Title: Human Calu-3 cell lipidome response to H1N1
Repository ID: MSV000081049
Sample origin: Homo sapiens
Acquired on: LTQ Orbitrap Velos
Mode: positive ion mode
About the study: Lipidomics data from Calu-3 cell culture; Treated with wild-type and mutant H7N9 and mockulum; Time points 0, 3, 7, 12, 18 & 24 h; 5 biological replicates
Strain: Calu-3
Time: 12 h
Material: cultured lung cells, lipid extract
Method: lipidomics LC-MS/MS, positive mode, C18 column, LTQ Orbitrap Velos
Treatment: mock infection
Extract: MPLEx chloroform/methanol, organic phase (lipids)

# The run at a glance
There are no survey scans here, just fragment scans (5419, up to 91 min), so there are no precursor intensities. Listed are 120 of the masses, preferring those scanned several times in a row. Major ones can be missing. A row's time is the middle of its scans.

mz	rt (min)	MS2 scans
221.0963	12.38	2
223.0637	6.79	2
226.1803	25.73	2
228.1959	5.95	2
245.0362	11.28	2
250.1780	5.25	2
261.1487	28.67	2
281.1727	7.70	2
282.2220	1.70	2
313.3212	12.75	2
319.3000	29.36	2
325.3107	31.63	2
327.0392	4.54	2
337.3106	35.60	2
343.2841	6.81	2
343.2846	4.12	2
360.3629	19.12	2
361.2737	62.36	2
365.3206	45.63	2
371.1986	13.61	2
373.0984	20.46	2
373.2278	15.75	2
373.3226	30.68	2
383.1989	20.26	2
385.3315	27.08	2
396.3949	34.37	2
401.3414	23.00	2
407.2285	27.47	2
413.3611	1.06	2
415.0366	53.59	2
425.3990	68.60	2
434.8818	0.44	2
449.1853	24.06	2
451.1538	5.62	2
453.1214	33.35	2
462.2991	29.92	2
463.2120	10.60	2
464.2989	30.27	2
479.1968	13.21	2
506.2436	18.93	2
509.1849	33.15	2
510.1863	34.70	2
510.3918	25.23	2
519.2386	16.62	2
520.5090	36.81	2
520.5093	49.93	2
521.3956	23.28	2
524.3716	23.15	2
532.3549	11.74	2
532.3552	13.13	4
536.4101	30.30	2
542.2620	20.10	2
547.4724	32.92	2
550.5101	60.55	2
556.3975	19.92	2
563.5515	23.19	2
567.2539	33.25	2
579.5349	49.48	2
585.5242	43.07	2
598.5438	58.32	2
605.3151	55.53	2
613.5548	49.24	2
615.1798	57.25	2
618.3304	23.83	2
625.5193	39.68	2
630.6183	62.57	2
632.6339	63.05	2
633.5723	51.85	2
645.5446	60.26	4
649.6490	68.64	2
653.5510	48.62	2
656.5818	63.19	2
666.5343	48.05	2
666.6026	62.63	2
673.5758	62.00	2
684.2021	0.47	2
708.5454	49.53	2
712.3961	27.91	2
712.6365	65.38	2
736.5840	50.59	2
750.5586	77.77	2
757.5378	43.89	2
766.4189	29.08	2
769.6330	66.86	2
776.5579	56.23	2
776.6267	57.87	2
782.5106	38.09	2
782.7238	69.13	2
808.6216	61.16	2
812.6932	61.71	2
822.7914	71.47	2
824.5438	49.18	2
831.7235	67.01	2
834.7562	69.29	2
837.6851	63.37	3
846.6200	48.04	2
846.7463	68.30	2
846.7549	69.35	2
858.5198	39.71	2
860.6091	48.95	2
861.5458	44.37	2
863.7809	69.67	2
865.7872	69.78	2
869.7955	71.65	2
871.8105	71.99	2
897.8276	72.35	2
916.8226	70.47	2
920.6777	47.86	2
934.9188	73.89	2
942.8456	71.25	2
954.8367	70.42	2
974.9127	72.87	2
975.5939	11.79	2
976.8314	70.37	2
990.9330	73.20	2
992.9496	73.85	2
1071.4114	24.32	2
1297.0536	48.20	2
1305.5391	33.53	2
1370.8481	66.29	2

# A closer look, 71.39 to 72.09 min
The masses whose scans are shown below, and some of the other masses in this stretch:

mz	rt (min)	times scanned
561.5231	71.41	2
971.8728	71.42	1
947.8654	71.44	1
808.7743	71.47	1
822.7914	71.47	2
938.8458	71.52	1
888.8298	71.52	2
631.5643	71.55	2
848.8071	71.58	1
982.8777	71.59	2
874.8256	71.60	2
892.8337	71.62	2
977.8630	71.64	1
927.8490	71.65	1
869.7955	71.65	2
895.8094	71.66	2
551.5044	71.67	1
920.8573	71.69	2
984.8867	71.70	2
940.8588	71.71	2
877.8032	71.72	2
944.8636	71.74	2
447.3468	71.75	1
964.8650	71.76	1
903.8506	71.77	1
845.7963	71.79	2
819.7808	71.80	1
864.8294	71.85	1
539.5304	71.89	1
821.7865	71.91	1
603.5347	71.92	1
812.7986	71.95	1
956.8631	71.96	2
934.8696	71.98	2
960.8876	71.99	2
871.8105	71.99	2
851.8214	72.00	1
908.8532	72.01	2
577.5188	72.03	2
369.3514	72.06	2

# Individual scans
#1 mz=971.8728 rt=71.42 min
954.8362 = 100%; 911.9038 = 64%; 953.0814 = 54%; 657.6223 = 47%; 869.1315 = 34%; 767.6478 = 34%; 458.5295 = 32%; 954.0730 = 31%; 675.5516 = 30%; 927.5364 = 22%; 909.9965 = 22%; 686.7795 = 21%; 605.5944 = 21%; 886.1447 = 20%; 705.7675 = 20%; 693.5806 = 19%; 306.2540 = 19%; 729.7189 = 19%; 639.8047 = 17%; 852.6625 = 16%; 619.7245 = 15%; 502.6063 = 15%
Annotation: Tentative composition C61H115N2O6+. This ion alone may not settle the call.

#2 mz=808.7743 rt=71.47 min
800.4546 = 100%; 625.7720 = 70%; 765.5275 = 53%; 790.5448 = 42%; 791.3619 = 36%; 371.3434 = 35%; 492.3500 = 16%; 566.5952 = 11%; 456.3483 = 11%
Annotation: Tentative composition C51H102NO5+. This scan alone may not settle the call.

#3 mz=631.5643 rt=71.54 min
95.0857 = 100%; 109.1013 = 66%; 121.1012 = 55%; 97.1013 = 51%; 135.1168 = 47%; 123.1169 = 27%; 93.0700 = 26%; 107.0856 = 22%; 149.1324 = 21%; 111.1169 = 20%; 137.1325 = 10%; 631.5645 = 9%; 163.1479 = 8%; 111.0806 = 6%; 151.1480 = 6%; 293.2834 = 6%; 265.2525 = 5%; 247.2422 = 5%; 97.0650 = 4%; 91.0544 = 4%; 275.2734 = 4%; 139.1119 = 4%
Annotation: Ion formula C41H75O4+; adduct and structure open. Estimated probability 0.99. Class: Glycerolipids.
Assigned peaks: 91.0544 C7H7+; 93.0700 C7H9+; 95.0857 C7H11+; 97.0650 C6H9O+; 97.1013 C7H13+; 107.0856 C8H11+; 109.1013 C8H13+; 111.0806 C7H11O+; 111.1169 C8H15+; 121.1012 C9H13+; 123.1169 C9H15+; 135.1168 C10H15+; 137.1325 C10H17+; 139.1119 C9H15O+; 149.1324 C11H17+; 151.1480 C11H19+; 163.1479 C12H19+; 247.2422 C18H31+; 265.2525 C18H33O+; 275.2734 C20H35+; 293.2834 C20H37O+; 631.5645 C41H75O4+ (precursor)

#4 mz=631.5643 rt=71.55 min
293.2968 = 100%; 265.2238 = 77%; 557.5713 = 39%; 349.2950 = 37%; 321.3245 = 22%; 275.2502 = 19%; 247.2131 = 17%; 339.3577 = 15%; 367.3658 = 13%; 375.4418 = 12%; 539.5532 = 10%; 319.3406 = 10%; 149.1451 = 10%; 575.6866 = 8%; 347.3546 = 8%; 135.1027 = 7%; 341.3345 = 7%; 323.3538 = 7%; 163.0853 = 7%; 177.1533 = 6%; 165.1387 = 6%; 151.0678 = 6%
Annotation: Ion formula C41H75O4+; adduct and structure open. This scan alone may not settle the call.

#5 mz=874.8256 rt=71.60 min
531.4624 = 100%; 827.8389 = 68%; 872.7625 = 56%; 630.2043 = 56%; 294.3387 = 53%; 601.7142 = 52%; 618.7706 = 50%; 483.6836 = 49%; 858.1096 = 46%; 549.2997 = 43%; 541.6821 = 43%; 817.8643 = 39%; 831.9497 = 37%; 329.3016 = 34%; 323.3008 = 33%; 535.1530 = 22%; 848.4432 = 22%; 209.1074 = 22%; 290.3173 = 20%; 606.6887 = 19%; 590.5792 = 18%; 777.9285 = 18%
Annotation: Tentative composition C56H108NO5+. This scan alone may not settle the call. Much of the strong signal is not assigned to this ion.

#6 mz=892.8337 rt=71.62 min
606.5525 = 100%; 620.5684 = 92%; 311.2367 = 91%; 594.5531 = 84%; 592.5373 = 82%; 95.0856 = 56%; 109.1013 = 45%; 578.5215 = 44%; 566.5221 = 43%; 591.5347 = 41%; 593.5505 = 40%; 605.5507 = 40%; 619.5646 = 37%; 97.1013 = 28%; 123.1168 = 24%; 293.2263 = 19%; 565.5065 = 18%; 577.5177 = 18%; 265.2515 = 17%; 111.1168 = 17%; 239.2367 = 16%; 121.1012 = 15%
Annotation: Lipid: TG 53:1 (C56H106O6, [M+NH4]+).
Assigned peaks: 95.0856 C7H11+; 97.1013 C7H13+; 109.1013 C8H13+; 111.1168 C8H15+; 121.1012 C9H13+; 123.1168 C9H15+; 239.2367 C16H31O+; 265.2515 C18H33O+; 293.2263 C22H29+; 311.2367 C22H31O+; 577.5177 C37H69O4+; 591.5347 C38H71O4+; 593.5505 C38H73O4+; 605.5507 C39H73O4+; 619.5646 C40H75O4+

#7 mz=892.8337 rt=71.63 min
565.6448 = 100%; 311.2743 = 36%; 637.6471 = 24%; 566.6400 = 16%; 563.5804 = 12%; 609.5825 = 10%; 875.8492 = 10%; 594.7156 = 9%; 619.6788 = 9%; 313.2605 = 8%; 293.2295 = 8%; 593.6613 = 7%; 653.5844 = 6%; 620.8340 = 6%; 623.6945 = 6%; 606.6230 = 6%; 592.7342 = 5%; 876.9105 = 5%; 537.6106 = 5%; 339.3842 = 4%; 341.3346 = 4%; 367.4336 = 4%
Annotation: Tentative composition C56H110NO6+.

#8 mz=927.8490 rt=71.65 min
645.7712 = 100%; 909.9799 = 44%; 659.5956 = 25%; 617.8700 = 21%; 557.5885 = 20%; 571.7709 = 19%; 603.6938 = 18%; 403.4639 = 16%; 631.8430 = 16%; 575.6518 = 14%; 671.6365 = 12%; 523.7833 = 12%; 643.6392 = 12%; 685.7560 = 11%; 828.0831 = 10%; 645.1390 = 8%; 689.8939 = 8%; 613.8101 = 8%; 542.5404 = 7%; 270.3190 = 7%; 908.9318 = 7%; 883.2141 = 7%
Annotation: Tentative composition C59H111N2O5+. This ion alone may not settle the call.

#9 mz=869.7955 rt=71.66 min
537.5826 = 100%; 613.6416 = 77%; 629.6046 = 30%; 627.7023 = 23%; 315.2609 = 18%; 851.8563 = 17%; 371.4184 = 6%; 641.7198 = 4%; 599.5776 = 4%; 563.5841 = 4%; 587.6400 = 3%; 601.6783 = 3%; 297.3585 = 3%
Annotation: Ion formula C57H105O5+; adduct and structure open. This scan alone may not settle the call.

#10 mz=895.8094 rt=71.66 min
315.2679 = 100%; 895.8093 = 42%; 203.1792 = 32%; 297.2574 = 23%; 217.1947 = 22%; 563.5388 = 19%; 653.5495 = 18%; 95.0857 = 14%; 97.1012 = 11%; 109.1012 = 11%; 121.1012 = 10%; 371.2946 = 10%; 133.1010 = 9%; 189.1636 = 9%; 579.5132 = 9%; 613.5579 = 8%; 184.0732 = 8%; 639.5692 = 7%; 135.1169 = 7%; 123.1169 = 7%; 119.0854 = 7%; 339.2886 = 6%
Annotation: Tentative composition C54H107N2O7+. This ion alone may not settle the call. Estimated probability 0.61.
Assigned peaks: 95.0857 C7H11+; 97.1012 C7H13+; 109.1012 C8H13+; 119.0854 C9H11+; 121.1012 C9H13+; 123.1169 C9H15+; 133.1010 C10H13+; 135.1169 C10H15+; 189.1636 C14H21+; 203.1792 C15H23+; 217.1947 C16H25+; 297.2574 C22H33+; 315.2679 C22H35O+; 339.2886 C21H39O3+; 371.2946 C25H39O2+; 563.5388 C37H71O3+; 639.5692 C38H75N2O5+; 653.5495 C38H73N2O6+; 895.8093 C54H107N2O7+ (precursor)

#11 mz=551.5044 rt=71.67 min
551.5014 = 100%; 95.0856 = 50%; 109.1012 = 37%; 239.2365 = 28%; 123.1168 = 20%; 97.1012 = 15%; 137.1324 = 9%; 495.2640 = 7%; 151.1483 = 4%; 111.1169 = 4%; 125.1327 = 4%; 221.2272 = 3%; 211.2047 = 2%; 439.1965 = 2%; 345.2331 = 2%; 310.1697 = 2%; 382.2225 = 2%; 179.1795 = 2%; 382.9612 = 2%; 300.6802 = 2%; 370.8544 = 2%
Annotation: Ion formula C35H67O4+; adduct and structure open. Estimated probability 1.00. Class: Glycerolipids.
Assigned peaks: 95.0856 C7H11+; 97.1012 C7H13+; 109.1012 C8H13+; 111.1169 C8H15+; 123.1168 C9H15+; 125.1327 C9H17+; 137.1324 C10H17+; 151.1483 C11H19+; 211.2047 C14H27O+; 221.2272 C16H29+; 239.2365 C16H31O+; 551.5014 C35H67O4+ (precursor)

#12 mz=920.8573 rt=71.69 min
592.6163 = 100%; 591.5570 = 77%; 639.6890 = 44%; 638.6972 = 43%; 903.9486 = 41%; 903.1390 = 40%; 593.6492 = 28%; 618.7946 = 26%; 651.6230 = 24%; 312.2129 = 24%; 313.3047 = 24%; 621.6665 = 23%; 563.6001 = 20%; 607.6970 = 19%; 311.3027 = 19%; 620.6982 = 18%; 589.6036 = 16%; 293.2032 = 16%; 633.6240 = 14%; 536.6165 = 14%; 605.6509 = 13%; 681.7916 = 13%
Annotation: Tentative composition C58H112NO6+. What was isolated is the M+2 isotope of that ion.

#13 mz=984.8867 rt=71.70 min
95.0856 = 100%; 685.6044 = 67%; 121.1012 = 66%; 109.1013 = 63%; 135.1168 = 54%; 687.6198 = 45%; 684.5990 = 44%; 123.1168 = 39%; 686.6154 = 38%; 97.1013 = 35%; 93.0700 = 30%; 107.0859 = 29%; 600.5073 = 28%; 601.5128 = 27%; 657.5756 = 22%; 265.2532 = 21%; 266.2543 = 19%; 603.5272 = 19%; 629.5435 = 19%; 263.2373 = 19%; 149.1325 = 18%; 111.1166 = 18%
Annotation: Tentative composition C63H116NO6+.

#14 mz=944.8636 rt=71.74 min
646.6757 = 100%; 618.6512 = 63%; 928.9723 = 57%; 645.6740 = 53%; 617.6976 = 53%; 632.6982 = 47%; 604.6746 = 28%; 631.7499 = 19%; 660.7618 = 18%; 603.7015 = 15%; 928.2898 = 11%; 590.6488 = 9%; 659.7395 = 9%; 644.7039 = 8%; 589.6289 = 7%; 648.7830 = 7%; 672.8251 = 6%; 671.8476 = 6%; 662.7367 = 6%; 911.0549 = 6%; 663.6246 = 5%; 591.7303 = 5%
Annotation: Tentative composition C60H114NO6+.

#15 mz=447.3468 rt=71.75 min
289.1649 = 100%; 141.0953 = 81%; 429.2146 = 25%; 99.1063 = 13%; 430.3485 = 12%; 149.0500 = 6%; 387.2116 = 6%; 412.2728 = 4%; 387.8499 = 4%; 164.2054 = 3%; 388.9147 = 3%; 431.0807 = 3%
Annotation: Tentative composition C28H47O4+. Much of the strong signal is not assigned to this ion.

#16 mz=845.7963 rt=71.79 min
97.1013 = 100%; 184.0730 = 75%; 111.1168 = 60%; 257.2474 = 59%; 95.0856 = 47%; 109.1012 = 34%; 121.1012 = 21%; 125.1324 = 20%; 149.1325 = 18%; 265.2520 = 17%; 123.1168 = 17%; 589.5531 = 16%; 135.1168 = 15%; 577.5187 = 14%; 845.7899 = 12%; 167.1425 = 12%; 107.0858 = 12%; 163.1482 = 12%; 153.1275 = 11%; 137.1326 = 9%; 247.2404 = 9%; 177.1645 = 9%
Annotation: Fragments with one fitting formula: 163.1482 C12H19+, 153.1275 C10H17O+, 149.1325 C11H17+, 137.1326 C10H17+, 135.1168 C10H15+, 125.1324 C9H17+, 123.1168 C9H15+, 121.1012 C9H13+, 111.1168 C8H15+, 109.1012 C8H13+, 107.0858 C8H11+, 97.1013 C7H13+, 95.0856 C7H11+. No formula scored well. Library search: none.

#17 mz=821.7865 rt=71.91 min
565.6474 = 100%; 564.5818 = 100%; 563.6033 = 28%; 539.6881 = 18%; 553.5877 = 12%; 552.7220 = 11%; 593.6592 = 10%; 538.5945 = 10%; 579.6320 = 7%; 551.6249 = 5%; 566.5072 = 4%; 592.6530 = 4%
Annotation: Tentative composition C53H103O5+. What was isolated is the M+2 isotope of that ion.

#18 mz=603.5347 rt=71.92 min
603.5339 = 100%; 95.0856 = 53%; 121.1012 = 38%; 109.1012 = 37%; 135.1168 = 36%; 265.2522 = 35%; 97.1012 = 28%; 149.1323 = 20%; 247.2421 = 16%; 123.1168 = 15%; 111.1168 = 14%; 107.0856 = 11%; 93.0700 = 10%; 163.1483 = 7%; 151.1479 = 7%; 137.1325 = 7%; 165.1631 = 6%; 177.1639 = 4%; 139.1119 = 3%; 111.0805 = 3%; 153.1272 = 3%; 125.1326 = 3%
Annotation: Ion C39H71O4+, likely [M+H-H2O]+ of C39H72O5; structure open. Estimated probability 0.96. Class: Glycerolipids.
Assigned peaks: 93.0700 C7H9+; 95.0856 C7H11+; 97.1012 C7H13+; 107.0856 C8H11+; 109.1012 C8H13+; 111.0805 C7H11O+; 111.1168 C8H15+; 121.1012 C9H13+; 123.1168 C9H15+; 125.1326 C9H17+; 135.1168 C10H15+; 137.1325 C10H17+; 139.1119 C9H15O+; 149.1323 C11H17+; 151.1479 C11H19+; 153.1272 C10H17O+; 163.1483 C12H19+; 165.1631 C12H21+; 177.1639 C13H21+; 247.2421 C18H31+; 265.2522 C18H33O+; 603.5339 C39H71O4+ (precursor)

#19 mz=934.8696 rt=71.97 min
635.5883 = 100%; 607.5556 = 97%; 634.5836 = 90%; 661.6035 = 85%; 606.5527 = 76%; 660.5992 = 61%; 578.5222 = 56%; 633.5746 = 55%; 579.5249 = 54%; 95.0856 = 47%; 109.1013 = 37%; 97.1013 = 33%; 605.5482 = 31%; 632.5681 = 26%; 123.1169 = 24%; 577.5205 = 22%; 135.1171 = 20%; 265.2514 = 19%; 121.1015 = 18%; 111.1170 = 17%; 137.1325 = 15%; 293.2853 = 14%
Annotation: Tentative composition C59H114NO6+. Estimated probability 0.87. Class: Glycerolipids. What was isolated is the M+2 isotope of that ion.

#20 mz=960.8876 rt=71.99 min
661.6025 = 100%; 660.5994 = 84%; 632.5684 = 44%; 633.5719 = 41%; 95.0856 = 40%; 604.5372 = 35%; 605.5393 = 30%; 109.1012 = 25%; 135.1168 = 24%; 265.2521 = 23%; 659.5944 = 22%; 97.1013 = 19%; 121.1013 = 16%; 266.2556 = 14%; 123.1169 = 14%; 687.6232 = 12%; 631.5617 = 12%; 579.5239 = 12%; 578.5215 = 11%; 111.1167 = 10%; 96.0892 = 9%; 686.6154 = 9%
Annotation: Tentative composition C61H116NO6+. What was isolated is the M+2 isotope of that ion. Estimated probability 0.67.

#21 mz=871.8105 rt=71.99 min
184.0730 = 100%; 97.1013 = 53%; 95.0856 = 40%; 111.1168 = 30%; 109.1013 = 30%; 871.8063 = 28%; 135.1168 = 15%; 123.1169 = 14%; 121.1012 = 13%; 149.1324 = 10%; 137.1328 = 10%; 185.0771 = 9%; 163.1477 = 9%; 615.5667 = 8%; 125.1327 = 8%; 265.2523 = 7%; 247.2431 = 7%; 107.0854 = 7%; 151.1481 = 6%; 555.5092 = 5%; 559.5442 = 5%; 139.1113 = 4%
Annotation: Fragments with one fitting formula: 163.1477 C12H19+, 151.1481 C11H19+, 149.1324 C11H17+, 137.1328 C10H17+, 135.1168 C10H15+, 125.1327 C9H17+, 123.1169 C9H15+, 121.1012 C9H13+, 111.1168 C8H15+, 109.1013 C8H13+, 107.0854 C8H11+, 97.1013 C7H13+, 95.0856 C7H11+. No formula scored well. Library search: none.

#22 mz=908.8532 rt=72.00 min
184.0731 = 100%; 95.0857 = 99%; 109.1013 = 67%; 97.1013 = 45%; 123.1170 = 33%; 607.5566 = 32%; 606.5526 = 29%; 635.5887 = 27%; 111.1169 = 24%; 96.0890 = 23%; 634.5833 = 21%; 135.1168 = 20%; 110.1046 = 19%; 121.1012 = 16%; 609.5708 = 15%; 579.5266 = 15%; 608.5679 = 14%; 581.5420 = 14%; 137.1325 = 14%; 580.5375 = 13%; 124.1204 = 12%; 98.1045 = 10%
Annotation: Fragments with one fitting formula: 137.1325 C10H17+, 135.1168 C10H15+, 123.1170 C9H15+, 121.1012 C9H13+, 111.1169 C8H15+, 109.1013 C8H13+, 97.1013 C7H13+, 95.0857 C7H11+. No formula scored well. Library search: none.

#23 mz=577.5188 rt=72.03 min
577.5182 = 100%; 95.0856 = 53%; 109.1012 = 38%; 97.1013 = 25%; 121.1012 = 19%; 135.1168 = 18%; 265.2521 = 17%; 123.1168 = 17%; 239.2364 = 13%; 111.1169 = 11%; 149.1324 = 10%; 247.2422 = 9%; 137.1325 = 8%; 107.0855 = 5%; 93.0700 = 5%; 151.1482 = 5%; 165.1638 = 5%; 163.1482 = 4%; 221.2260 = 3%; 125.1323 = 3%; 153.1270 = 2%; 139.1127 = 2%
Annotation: Ion formula C37H69O4+; adduct and structure open. Estimated probability 1.00. Class: Glycerolipids.
Assigned peaks: 93.0700 C7H9+; 95.0856 C7H11+; 97.1013 C7H13+; 107.0855 C8H11+; 109.1012 C8H13+; 111.1169 C8H15+; 121.1012 C9H13+; 123.1168 C9H15+; 125.1323 C9H17+; 135.1168 C10H15+; 137.1325 C10H17+; 149.1324 C11H17+; 151.1482 C11H19+; 153.1270 C10H17O+; 163.1482 C12H19+; 165.1638 C12H21+; 221.2260 C16H29+; 239.2364 C16H31O+; 247.2422 C18H31+; 265.2521 C18H33O+; 577.5182 C37H69O4+ (precursor)

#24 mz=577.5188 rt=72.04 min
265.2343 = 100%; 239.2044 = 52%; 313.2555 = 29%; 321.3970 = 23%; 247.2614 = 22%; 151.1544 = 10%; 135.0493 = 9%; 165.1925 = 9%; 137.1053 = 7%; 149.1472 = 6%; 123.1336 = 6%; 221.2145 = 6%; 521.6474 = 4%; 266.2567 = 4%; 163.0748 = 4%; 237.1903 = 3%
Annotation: Ion formula C37H69O4+; adduct and structure open. This scan alone may not settle the call.

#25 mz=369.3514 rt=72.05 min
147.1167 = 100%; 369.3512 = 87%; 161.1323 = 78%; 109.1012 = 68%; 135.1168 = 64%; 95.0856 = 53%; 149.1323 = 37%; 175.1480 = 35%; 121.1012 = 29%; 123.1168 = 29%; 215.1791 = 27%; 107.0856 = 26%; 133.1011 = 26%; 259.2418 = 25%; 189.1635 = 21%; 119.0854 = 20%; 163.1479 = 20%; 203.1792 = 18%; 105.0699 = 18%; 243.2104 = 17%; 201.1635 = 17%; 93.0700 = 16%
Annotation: Ion formula C27H45+; adduct and structure open. Estimated probability 1.00. Class: Steroids and steroid derivatives.
Assigned peaks: 93.0700 C7H9+; 95.0856 C7H11+; 105.0699 C8H9+; 107.0856 C8H11+; 109.1012 C8H13+; 119.0854 C9H11+; 121.1012 C9H13+; 123.1168 C9H15+; 133.1011 C10H13+; 135.1168 C10H15+; 147.1167 C11H15+; 149.1323 C11H17+; 161.1323 C12H17+; 163.1479 C12H19+; 175.1480 C13H19+; 189.1635 C14H21+; 201.1635 C15H21+; 203.1792 C15H23+; 215.1791 C16H23+; 243.2104 C18H27+; 259.2418 C19H31+; 369.3512 C27H45+ (precursor)

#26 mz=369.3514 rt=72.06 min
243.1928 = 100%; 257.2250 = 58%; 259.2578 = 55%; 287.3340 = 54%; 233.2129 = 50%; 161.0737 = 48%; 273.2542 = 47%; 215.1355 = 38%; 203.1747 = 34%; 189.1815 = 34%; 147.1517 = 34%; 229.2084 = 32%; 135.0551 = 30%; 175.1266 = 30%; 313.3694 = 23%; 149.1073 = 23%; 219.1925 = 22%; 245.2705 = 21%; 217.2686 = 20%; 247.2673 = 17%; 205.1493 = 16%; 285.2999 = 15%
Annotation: Tentative composition C27H45+. Much of the strong signal is not assigned to this ion.

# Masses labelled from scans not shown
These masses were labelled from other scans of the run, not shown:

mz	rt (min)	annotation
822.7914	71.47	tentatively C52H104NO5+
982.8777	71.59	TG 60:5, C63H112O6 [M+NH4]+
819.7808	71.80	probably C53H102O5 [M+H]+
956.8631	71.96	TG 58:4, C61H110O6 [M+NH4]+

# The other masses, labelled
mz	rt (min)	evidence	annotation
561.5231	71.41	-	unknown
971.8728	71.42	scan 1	tentatively C61H115N2O6+
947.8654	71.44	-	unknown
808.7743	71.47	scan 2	tentatively C51H102NO5+
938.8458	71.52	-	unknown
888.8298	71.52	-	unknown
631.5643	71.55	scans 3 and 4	C41H75O4+
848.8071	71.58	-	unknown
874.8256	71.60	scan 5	tentatively C56H108NO5+ (the spectrum may be mixed)
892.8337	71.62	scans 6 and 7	TG 53:1, C56H106O6 [M+NH4]+
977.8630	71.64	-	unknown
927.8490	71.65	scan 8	tentatively C59H111N2O5+
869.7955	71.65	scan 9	probably C57H105O5+
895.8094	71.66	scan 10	tentatively C54H107N2O7+
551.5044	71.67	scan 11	C35H67O4+
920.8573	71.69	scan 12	perhaps an isotope peak of C58H112NO6+
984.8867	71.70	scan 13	perhaps an isotope peak of C63H116NO6+
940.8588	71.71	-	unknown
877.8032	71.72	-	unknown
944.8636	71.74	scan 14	tentatively C60H114NO6+
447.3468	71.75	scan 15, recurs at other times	tentatively C28H47O4+ (the spectrum may be mixed) (perhaps background, or a peak's tail)
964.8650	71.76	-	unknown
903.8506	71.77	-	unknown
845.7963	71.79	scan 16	unknown
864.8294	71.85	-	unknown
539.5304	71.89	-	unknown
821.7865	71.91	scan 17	perhaps an isotope peak of C53H103O5+
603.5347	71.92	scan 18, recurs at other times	probably C39H72O5 [M+H-H2O]+ (perhaps background, or a peak's tail)
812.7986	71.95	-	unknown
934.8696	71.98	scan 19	perhaps an isotope peak of C59H114NO6+
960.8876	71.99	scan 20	perhaps an isotope peak of C61H116NO6+
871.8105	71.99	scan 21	unknown
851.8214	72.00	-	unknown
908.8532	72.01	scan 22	unknown
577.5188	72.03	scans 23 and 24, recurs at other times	C37H69O4+ (perhaps background, or a peak's tail)
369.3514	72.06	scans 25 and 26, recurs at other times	C27H45+ (perhaps background, or a peak's tail)